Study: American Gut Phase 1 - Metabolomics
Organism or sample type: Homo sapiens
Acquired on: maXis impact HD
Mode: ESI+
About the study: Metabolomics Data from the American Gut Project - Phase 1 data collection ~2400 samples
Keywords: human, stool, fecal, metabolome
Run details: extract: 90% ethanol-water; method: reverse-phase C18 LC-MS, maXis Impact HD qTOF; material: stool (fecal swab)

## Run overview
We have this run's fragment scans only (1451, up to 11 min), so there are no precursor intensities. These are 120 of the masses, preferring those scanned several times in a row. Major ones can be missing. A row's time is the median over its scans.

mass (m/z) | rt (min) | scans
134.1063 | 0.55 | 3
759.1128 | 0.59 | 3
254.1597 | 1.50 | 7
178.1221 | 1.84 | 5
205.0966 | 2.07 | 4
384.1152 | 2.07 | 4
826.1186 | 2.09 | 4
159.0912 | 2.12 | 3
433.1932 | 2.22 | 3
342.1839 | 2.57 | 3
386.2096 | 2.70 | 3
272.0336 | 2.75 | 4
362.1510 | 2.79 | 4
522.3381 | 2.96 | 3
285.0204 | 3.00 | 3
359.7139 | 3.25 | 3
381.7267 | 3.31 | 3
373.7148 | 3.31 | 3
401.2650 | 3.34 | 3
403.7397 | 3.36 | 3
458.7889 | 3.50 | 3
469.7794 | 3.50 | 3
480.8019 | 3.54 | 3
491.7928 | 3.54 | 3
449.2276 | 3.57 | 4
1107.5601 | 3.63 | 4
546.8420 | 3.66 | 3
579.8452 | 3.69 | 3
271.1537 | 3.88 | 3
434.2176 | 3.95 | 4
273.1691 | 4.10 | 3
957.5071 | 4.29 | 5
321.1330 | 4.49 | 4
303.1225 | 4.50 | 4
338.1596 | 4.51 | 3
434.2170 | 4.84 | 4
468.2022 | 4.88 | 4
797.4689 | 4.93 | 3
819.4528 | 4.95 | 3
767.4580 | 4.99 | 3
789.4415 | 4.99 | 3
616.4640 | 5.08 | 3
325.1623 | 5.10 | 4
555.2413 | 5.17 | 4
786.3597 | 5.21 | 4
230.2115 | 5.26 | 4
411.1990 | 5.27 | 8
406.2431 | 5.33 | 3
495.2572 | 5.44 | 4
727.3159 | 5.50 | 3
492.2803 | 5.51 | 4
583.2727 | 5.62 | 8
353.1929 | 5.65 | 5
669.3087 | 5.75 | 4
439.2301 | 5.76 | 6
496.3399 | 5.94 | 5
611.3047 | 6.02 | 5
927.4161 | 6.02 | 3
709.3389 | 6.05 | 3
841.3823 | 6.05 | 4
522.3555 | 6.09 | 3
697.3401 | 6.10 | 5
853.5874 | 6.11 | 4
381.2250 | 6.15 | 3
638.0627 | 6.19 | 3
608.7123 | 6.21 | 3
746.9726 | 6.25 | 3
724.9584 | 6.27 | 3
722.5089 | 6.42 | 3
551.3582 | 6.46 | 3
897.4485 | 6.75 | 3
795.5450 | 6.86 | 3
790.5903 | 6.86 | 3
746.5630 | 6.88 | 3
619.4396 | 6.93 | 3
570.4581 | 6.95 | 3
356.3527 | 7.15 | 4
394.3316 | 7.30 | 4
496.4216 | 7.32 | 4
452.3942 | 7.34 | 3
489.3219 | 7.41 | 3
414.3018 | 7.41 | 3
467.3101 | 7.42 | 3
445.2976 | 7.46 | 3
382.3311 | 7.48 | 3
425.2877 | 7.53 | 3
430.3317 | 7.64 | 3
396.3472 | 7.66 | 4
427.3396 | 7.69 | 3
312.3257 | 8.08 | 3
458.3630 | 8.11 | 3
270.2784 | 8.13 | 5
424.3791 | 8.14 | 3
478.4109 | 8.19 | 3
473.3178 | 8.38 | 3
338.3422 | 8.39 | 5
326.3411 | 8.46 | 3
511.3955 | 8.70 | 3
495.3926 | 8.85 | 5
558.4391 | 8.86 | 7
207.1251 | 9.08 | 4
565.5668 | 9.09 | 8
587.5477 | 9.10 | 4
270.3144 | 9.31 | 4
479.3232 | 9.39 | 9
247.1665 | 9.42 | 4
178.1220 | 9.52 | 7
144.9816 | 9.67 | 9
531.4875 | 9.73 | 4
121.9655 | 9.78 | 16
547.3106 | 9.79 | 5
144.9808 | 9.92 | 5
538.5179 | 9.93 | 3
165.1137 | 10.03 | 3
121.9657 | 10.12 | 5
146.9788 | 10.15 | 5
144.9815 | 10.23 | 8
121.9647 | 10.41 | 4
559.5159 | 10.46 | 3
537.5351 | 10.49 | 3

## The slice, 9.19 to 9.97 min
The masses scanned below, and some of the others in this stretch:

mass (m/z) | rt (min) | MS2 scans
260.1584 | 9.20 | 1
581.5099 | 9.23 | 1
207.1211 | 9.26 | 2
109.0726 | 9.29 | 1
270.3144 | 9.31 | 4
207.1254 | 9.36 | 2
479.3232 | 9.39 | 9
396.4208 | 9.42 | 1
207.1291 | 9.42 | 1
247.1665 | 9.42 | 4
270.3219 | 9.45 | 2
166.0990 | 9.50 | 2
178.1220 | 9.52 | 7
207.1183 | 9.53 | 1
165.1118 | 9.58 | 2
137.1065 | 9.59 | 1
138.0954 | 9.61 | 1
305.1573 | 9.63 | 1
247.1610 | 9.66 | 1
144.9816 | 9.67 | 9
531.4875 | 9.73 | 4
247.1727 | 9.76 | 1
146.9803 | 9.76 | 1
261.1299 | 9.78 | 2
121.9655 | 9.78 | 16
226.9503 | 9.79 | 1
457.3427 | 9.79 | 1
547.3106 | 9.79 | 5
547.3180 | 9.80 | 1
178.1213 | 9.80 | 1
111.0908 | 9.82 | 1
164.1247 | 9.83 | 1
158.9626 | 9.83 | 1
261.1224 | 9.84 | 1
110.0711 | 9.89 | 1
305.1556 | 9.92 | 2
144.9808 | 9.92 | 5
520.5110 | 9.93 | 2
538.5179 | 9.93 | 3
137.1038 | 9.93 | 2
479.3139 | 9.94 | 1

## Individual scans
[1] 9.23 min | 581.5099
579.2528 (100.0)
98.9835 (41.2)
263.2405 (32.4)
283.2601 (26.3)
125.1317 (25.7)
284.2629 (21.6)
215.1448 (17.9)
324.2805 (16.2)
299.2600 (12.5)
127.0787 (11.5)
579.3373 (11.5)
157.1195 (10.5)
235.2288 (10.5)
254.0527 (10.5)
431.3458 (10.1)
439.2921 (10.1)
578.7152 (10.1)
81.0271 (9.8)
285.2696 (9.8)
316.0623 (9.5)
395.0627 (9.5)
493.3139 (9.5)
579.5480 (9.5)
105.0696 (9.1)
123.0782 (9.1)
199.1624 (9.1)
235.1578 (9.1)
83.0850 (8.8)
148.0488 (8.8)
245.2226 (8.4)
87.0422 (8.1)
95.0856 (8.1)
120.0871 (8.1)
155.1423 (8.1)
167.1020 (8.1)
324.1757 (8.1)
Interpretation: Ion formula probably C36H69O5+. A better scan would help confirm this. Some main peaks are unassigned, so the spectrum may be mixed.

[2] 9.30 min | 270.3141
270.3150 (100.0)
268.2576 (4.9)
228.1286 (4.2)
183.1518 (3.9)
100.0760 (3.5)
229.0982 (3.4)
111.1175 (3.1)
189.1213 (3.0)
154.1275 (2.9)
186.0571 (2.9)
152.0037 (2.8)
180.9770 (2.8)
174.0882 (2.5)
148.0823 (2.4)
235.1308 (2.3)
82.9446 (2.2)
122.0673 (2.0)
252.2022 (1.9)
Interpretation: Ion formula probably C18H40N+. A better scan would help confirm this.

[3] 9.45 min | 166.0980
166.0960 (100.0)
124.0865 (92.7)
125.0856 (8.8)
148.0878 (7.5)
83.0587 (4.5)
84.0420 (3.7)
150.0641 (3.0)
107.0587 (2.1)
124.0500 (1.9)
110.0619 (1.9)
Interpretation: Ion formula probably C8H12N3O+. A better scan would help confirm this. Estimated probability 0.70.
Peak assignments: 124.0865 = C6H10N3+ loss of C2H2O; 166.0960 = C8H12N3O+ precursor
Ranked candidates for C8H11N3O [M+H]+: 0.05 N-(2,5-dimethylpyrimidin-4-yl)acetamide, CC(=O)Nc1nc(C)ncc1C (in silico); 0.04 N-(2,6-dimethylpyrimidin-4-yl)acetamide, CC(=O)Nc1cc(C)nc(C)n1 (in silico); 0.04 N-(4,6-dimethylpyrimidin-2-yl)acetamide, CC(=O)Nc1nc(C)cc(C)n1; 0.87 not listed

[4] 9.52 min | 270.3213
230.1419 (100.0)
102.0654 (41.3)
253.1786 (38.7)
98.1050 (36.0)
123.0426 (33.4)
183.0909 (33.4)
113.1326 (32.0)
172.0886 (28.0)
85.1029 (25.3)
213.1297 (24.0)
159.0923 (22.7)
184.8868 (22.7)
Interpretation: Unknown.

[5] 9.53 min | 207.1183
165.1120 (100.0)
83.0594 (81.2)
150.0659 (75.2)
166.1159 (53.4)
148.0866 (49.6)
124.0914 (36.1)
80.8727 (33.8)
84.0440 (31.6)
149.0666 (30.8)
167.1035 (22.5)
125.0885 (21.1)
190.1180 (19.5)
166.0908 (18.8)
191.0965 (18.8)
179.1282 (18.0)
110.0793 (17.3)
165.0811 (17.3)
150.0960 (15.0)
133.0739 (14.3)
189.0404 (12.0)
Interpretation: Unknown.

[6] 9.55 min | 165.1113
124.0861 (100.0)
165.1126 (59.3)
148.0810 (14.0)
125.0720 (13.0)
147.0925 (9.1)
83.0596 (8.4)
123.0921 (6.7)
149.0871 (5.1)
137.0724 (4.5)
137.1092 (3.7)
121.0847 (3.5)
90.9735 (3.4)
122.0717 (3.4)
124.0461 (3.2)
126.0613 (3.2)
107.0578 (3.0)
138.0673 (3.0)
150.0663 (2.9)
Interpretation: Small ions: 124.0861 C6H10N3+, 83.0596 C4H7N2+.

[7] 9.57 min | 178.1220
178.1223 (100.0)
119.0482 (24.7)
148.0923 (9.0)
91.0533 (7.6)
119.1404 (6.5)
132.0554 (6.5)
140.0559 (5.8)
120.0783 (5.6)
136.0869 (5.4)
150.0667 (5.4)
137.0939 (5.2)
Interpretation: Ion formula probably C11H16NO+.

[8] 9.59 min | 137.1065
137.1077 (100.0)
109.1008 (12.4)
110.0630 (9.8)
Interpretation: Ion formula probably C8H13N2+. A better scan would help confirm this.

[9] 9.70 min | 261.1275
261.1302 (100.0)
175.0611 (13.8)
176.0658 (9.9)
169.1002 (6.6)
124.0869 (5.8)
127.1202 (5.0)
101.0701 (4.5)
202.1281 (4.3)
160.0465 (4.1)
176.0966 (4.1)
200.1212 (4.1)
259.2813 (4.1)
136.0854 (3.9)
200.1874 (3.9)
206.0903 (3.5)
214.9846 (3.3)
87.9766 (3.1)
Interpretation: Small ions: 169.1002 C13H13+, 101.0701 C4H9N2O+.

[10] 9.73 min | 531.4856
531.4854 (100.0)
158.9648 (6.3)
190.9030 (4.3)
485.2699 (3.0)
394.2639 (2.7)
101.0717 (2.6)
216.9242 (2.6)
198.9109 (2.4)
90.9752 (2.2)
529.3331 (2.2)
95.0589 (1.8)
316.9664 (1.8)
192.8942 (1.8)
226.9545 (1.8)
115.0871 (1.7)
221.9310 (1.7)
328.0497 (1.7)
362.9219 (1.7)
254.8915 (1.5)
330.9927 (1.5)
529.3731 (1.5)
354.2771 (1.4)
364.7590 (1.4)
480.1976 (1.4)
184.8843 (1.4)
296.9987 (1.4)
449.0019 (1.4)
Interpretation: Ion formula probably C32H64N2NaO2+. Another ion of the same compound would help confirm this.

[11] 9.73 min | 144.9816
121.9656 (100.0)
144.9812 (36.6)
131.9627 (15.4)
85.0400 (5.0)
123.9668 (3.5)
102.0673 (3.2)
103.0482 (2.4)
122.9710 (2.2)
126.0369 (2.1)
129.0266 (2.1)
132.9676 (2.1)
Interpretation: Likely inorganic or metal-containing ion. Estimated probability 0.80.

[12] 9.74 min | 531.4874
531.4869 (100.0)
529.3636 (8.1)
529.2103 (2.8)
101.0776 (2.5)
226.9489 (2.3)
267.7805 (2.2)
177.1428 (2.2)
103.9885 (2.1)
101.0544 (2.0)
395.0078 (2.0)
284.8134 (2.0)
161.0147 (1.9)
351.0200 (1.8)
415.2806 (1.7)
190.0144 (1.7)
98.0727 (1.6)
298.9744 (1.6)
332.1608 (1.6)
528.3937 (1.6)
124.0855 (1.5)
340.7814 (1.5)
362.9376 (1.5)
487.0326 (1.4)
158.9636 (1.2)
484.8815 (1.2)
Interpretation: Ion formula probably C32H64N2NaO2+. Another ion of the same compound would help confirm this.

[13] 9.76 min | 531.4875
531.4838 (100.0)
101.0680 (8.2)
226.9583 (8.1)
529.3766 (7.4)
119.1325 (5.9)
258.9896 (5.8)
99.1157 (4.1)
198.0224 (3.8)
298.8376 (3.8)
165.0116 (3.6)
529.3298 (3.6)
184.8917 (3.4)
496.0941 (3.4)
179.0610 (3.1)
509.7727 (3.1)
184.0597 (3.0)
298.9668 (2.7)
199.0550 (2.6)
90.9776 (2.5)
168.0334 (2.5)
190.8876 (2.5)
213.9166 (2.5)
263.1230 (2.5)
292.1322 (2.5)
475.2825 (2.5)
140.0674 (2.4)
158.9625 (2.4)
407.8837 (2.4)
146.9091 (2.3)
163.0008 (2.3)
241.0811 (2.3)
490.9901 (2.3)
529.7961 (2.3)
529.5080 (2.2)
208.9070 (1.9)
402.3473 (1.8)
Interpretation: Ion formula probably C32H64N2NaO2+. Another ion of the same compound would help confirm this.

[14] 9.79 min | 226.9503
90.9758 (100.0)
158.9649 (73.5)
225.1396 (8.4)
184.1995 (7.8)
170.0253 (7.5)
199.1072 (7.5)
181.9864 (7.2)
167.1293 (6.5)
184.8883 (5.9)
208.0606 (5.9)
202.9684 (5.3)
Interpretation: Likely salt cluster ion. Estimated probability 0.97.

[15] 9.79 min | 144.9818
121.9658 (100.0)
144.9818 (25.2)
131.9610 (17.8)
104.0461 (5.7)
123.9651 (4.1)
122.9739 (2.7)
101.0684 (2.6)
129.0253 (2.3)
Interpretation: Likely inorganic or metal-containing ion. Estimated probability 0.80.

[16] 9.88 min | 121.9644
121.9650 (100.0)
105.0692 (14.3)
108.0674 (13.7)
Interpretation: Likely inorganic or metal-containing ion. A better scan would help confirm this. Estimated probability 0.78.

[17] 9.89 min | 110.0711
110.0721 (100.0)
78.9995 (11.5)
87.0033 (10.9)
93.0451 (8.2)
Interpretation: Ion C5H8N3+, likely [M+H]+ of C5H7N3; structure open.

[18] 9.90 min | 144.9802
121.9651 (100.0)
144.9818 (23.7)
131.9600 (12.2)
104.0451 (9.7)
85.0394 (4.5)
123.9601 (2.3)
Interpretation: Likely inorganic or metal-containing ion. Estimated probability 0.80.

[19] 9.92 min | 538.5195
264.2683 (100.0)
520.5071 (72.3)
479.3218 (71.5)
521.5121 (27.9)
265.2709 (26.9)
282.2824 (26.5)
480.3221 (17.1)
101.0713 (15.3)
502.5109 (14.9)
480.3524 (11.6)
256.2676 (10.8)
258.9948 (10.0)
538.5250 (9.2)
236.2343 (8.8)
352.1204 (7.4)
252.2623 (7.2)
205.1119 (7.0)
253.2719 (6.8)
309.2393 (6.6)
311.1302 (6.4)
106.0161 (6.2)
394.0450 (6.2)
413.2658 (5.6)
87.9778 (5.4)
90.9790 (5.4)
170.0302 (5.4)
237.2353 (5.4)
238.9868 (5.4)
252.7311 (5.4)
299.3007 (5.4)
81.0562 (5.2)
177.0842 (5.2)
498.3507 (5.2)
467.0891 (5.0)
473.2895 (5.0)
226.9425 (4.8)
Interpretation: Ion C34H68NO3+, likely [M+H]+ of C34H67NO3; structure open.

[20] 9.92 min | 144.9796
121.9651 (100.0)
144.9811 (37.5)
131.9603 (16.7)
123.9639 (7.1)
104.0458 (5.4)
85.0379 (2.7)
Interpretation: Likely inorganic or metal-containing ion. Estimated probability 0.80.

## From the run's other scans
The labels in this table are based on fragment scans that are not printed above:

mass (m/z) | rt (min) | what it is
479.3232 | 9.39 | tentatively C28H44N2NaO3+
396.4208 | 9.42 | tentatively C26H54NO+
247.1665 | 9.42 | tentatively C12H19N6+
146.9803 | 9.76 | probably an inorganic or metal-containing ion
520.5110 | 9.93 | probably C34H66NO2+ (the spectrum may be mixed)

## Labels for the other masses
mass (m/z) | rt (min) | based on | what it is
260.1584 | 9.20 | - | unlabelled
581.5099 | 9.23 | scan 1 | tentatively C36H69O5+ (the spectrum may be mixed)
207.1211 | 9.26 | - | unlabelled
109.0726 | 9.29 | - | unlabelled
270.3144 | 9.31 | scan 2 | tentatively C18H40N+
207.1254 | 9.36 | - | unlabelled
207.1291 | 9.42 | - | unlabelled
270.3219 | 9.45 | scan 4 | unlabelled
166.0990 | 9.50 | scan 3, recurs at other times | tentatively C8H12N3O+ (perhaps background, or a peak's tail)
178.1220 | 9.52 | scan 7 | tentatively C11H16NO+
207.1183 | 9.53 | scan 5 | unlabelled
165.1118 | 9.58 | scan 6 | unlabelled
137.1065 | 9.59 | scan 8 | tentatively C8H13N2+
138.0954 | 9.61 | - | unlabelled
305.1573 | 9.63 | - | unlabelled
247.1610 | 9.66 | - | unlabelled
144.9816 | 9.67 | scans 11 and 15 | probably an inorganic or metal-containing ion
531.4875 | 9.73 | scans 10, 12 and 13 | tentatively C32H64N2NaO2+
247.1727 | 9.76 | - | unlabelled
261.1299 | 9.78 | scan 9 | unlabelled
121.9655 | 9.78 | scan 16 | probably an inorganic or metal-containing ion
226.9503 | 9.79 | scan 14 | probably a salt cluster ion
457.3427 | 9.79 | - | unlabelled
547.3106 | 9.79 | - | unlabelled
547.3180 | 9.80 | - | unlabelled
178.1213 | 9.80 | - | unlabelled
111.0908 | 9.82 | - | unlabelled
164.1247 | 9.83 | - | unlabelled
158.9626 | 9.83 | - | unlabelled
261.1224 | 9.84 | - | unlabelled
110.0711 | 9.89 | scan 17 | probably C5H7N3 [M+H]+
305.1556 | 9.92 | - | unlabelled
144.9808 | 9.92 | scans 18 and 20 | probably an inorganic or metal-containing ion
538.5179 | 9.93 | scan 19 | probably C34H67NO3 [M+H]+
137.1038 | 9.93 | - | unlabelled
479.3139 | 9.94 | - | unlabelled